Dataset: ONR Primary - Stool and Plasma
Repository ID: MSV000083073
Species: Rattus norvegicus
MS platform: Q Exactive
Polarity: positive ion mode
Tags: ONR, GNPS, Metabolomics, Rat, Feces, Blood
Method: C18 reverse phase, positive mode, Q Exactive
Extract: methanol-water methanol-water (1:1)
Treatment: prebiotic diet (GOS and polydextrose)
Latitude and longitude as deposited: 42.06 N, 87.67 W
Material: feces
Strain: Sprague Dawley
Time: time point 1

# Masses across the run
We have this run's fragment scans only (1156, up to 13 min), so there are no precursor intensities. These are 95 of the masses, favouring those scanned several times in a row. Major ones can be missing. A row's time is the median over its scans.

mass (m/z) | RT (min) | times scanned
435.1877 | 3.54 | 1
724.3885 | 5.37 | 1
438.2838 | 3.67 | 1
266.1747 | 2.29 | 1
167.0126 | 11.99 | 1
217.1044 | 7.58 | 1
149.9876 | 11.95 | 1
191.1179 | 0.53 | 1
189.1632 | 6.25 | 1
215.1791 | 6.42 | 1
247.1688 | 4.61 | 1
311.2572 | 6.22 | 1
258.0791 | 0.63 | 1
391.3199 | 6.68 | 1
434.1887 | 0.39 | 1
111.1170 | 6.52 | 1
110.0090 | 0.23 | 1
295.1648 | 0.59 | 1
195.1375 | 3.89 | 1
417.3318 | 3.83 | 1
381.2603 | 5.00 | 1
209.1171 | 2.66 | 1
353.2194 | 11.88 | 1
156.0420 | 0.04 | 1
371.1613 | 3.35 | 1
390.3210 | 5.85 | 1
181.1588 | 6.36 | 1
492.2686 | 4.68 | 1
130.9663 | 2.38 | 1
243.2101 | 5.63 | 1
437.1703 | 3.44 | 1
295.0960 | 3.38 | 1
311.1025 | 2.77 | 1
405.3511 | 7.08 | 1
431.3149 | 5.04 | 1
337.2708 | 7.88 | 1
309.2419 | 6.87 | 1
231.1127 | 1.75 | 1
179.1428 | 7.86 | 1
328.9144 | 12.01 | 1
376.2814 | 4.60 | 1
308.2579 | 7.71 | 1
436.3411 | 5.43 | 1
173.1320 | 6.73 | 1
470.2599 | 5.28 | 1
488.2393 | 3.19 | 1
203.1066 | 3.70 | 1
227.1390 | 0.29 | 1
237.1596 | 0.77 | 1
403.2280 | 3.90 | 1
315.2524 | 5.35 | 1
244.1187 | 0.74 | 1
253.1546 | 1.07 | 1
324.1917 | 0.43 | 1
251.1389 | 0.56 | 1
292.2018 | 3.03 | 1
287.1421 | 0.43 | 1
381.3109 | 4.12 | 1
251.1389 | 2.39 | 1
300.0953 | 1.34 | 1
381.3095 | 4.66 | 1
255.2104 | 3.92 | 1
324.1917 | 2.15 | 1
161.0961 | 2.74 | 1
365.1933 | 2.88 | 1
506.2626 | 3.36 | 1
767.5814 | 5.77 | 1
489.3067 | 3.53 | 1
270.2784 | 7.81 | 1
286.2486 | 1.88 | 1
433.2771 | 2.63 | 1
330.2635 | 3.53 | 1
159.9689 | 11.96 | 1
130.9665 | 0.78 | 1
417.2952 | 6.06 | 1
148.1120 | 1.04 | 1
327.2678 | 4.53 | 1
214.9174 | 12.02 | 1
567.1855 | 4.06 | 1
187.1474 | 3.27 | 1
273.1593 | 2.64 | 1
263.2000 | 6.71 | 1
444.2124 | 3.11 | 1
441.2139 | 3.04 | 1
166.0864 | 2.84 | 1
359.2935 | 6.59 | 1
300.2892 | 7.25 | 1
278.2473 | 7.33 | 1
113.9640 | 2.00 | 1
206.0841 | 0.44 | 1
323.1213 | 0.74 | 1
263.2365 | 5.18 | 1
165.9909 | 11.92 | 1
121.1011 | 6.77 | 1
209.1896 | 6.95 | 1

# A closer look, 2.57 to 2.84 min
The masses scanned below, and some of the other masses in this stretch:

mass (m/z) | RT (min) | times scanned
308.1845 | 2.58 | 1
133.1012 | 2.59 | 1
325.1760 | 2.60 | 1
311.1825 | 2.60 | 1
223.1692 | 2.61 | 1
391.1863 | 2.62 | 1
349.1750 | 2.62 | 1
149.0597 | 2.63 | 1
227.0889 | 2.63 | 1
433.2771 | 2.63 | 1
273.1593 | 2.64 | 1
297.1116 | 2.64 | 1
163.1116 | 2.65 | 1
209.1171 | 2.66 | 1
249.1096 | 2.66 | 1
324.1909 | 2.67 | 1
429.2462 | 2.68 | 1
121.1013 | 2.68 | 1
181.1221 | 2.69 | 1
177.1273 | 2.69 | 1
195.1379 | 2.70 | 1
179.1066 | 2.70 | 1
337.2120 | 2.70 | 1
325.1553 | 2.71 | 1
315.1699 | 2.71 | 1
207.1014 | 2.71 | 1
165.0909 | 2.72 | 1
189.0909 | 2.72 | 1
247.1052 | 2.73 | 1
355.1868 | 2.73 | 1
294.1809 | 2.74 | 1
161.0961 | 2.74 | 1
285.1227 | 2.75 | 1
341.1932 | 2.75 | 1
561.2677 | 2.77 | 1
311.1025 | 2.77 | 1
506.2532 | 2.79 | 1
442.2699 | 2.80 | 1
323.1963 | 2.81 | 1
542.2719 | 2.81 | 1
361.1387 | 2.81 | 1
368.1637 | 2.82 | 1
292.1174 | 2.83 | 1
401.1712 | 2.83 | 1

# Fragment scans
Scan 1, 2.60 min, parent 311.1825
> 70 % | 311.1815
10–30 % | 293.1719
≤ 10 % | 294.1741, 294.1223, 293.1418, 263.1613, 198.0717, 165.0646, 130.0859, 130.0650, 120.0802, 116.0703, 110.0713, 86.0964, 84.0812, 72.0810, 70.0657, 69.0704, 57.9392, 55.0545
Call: Precursor loses H2O to 293.1719. Candidate ion formulas, none certain: C13H23N6O3+, score 0.81. If right, neutral C13H22N6O3, [M+H]+. Assuming C13H23N6O3+: assigned product ions: 293.1719 C13H21N6O2+, 263.1613 C12H19N6O+, 130.0650 C9H8N+, 86.0964 C5H12N+, 84.0812 C5H10N+, 70.0657 C4H8N+. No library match.

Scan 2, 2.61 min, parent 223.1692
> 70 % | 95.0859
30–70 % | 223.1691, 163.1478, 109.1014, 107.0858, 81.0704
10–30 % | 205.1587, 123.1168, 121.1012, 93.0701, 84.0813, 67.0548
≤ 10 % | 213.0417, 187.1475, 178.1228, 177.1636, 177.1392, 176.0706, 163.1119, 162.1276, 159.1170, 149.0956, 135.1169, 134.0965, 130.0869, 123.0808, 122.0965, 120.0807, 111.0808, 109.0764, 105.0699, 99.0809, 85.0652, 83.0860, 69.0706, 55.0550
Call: Precursor loses H2O to 205.1587, C2H4O2 to 163.1478. Fragments with one fitting formula: 163.1478 C12H19+, 109.1014 C8H13+, 107.0858 C8H11+, 95.0859 C7H11+, 81.0704 C6H9+. No confident formula. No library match.

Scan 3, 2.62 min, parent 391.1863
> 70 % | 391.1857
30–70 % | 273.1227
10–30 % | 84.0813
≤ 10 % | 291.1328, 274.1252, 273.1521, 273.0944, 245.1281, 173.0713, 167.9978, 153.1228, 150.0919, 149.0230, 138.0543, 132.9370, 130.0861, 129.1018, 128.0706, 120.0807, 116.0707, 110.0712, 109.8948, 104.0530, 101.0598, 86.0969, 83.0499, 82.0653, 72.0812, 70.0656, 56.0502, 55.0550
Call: Fragments with one fitting formula: 116.0707 C5H10NO2+, 101.0598 C5H9O2+, 86.0969 C5H12N+, 84.0813 C5H10N+, 70.0656 C4H8N+. Candidate ion formulas, none certain: C20H27N2O6+, score 0.18. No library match.

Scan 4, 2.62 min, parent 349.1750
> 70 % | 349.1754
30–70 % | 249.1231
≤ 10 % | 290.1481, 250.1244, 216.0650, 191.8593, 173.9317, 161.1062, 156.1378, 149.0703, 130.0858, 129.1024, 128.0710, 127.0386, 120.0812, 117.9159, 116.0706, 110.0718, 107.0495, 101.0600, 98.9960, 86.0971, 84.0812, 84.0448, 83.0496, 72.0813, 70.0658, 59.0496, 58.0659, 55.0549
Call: Ion formula probably C18H25N2O5+. This scan alone may not settle the call.

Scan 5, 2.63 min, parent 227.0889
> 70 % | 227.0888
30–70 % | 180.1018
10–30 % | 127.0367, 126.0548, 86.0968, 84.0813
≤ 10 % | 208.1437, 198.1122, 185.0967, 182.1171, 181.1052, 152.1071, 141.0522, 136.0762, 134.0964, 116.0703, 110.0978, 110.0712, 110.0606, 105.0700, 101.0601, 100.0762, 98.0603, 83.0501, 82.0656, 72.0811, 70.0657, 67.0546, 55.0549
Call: Fragments with one fitting formula: 134.0964 C9H12N+, 110.0712 C5H8N3+, 101.0601 C5H9O2+, 84.0813 C5H10N+, 70.0657 C4H8N+. No confident formula. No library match.

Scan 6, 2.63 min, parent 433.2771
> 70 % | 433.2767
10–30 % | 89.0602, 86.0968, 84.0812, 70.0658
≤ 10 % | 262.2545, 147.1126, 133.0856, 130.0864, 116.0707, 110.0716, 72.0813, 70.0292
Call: Fragments with one fitting formula: 89.0602 C4H9O2+, 86.0968 C5H12N+, 84.0812 C5H10N+, 72.0813 C4H10N+, 70.0658 C4H8N+. No confident formula. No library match.

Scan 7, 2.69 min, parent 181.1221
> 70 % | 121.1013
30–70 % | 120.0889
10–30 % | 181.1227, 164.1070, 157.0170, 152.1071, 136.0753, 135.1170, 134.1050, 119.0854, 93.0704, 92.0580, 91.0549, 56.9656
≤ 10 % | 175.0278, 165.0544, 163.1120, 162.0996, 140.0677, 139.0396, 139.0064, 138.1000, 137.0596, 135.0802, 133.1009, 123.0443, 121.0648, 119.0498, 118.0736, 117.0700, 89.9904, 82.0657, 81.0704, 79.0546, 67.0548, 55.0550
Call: Precursor loses CH2O2 to 135.1170, C2H4O2 to 121.1013. Ion formula probably C11H17O2+.

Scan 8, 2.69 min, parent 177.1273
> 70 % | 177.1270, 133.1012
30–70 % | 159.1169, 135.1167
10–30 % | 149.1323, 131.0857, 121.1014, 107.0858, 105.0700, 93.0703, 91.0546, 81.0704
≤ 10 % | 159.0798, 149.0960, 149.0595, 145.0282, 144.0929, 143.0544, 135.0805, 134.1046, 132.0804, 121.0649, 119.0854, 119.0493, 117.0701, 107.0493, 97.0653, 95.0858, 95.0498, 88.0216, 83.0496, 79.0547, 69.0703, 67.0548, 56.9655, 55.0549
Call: Assigned product ions: 159.1169 C12H15+, 135.1167 C10H15+, 133.1012 C10H13+. Composition C12H17O+; not identified further.

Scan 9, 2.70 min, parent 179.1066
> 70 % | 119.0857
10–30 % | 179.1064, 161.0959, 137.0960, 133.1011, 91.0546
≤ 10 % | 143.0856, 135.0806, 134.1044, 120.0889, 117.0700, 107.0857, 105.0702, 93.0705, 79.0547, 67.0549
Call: Fragments: 133.1011 C10H13+, 119.0857 C9H11+. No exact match. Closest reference: 3-hydroxy-4,6-nonadienoic acid, CCC=CC=CC(O)CC(=O)O ([M+H-H2O]+ 153.0910), shifted by +26.0157 (+C2H2). Ion formula C11H15O2+. Probably C2H2 more (two carbons and a double bond); the site is not known. The scaffold is a hypothesis.

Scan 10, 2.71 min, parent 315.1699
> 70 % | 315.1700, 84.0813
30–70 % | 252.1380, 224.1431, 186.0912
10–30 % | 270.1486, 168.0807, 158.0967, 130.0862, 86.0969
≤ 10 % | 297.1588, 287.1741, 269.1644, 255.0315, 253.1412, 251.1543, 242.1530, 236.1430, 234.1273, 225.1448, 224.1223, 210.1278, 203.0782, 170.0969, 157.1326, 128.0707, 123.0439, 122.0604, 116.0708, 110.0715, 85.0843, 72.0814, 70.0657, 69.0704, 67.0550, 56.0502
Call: Assigned ions: 252.1380 C17H18NO+, 186.0912 C12H12NO+, 84.0813 C5H10N+. Composition C18H23N2O3+; not identified further.

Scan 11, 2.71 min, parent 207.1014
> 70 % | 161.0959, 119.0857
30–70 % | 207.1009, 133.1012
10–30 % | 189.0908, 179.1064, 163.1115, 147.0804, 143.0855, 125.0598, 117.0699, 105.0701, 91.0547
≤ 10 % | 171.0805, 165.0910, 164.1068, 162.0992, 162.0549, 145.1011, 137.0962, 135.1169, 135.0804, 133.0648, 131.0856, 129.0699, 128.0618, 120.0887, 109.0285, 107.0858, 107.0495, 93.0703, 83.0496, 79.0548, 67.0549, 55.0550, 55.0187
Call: Peaks explained: 161.0959 C11H13O+, 119.0857 C9H11+. Composition C12H15O3+; not identified further.

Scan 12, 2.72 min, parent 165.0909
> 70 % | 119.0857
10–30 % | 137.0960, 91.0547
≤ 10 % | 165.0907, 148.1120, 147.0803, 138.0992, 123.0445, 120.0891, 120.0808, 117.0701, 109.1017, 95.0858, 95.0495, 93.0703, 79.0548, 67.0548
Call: Assigned product ions: 147.0803 C10H11O+, 137.0960 C9H13O+, 119.0857 C9H11+, 91.0547 C7H7+. Composition C10H13O2+; not identified further.

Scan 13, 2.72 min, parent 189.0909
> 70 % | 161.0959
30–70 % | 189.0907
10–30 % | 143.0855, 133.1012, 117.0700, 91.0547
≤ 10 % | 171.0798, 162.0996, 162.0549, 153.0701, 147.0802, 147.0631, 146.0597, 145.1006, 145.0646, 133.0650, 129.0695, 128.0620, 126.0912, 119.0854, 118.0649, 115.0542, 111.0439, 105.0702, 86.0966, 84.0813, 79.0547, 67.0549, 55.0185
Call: Fragment formulas: 161.0959 C11H13O+, 143.0855 C11H11+, 133.1012 C10H13+, 91.0547 C7H7+. Composition C12H13O2+; not identified further.
Chance of each structure for C12H14O3 [M+H-H2O]+: 7-(5-oxocyclopenten-1-yl)hept-5-ynoic acid, O=C(O)CCCC#CCC1=CCCC1=O: 0.07; 9-butylidene-8,10-dioxatricyclo[4.3.1.01,6]dec-4-en-7-one, CCCC=C1OC(=O)C23C=CCCC12O3: 0.03; not listed: 0.90

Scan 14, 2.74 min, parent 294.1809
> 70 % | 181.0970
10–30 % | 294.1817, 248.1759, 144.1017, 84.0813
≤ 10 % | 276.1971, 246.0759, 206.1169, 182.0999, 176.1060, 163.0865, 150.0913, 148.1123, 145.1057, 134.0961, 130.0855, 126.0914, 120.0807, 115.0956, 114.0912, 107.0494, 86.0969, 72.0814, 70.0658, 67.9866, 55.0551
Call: Assigned ions: 248.1759 C14H22N3O+, 181.0970 C9H13N2O2+, 144.1017 C7H14NO2+, 107.0494 C7H7O+, 84.0813 C5H10N+, 70.0658 C4H8N+. Ion formula probably C15H24N3O3+. Likely class: Carboxylic acids and derivatives.

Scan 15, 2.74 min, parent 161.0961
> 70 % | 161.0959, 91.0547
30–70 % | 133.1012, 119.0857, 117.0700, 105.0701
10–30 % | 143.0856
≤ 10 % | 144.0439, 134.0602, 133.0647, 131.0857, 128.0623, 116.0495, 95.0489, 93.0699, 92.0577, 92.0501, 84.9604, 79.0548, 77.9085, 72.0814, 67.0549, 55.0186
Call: Fragment formulas: 133.1012 C10H13+, 119.0857 C9H11+, 117.0700 C9H9+, 91.0547 C7H7+. Composition C11H13O+; not identified further.

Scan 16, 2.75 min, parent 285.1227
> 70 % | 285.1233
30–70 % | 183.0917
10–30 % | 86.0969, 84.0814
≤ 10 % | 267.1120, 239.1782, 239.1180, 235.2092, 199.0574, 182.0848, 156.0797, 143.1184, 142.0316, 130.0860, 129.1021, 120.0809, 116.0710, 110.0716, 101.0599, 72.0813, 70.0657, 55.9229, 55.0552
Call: Assigned product ions: 183.0917 C12H11N2+, 84.0814 C5H10N+. Ion formula probably C16H17N2O3+.

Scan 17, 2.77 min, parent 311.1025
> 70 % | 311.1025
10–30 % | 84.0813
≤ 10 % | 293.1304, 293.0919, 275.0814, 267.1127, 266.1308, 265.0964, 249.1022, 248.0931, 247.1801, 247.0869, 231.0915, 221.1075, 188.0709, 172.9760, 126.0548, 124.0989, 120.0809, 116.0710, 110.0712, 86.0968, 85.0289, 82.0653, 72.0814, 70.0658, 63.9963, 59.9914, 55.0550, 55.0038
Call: Fragment formulas: 275.0814 C17H11N2O2+, 267.1127 C16H15N2O2+, 249.1022 C16H13N2O+, 70.0658 C4H8N+. Formula C17H14N2O4 ([M+H]+), rings plus double bonds: 12. No structure assigned.

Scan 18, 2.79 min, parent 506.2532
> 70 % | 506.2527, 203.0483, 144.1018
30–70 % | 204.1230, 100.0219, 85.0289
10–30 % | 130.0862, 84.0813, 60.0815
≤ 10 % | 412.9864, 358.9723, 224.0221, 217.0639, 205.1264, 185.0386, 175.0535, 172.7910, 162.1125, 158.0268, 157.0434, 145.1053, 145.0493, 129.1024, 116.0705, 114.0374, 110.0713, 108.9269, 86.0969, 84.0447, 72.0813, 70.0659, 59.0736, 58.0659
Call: Fragments with one fitting formula: 130.0862 C6H12NO2+, 85.0289 C4H5O2+, 84.0813 C5H10N+, 70.0659 C4H8N+, 60.0815 C3H10N+. No confident formula. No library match.

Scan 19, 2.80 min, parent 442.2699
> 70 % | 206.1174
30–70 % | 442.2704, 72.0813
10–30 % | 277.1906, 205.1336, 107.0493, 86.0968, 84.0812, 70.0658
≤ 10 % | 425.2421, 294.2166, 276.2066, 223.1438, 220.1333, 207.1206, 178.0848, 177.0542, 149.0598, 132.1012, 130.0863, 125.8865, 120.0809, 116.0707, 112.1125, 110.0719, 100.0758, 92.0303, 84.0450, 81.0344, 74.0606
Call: Fragment formulas: 206.1174 C12H16NO2+, 72.0813 C4H10N+. C25H36N3O4+; most likely C25H35N3O4 as [M+H]+. No structure assigned. Likely class: Phenols.
Chance of each structure for C25H35N3O4 [M+H]+: NCCCCN(CCCNC(=O)CCc1ccc(O)cc1)C(=O)CCc1ccc(O)cc1 (in silico): 0.17; O=C(CCc1ccc(O)cc1)NCCCCNCCCNC(=O)CCc1ccc(O)cc1 (in silico): 0.03; not listed: 0.80

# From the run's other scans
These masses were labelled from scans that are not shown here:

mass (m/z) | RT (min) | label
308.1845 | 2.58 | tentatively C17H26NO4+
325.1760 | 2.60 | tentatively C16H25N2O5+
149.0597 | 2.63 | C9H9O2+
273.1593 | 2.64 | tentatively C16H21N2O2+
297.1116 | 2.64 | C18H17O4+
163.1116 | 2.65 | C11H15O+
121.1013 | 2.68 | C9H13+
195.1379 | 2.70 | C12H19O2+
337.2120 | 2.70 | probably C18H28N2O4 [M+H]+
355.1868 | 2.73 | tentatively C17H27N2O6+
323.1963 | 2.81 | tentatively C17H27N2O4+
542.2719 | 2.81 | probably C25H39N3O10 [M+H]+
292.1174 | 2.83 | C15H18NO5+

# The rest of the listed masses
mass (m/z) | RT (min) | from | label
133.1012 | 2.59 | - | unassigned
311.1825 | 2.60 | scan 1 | unassigned
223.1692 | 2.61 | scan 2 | unassigned
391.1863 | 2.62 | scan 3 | unassigned
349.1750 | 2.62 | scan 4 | tentatively C18H25N2O5+
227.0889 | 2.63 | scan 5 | unassigned
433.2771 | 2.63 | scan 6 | unassigned
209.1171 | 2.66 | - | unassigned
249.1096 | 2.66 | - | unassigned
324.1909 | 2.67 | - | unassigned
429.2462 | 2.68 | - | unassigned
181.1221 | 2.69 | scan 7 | tentatively C11H17O2+
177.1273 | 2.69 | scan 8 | C12H17O+
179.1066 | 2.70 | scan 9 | C11H15O2+
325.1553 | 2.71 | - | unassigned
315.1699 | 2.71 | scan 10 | C18H23N2O3+
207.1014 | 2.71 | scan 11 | C12H15O3+
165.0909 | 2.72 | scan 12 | C10H13O2+
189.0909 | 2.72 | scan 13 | C12H13O2+
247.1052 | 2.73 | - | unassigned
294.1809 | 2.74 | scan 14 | tentatively C15H24N3O3+
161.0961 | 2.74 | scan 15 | C11H13O+
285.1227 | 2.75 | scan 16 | tentatively C16H17N2O3+
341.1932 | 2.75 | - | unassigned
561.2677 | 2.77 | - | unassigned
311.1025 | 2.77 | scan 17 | probably C17H14N2O4 [M+H]+
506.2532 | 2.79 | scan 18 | unassigned
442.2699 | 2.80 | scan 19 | probably C25H35N3O4 [M+H]+
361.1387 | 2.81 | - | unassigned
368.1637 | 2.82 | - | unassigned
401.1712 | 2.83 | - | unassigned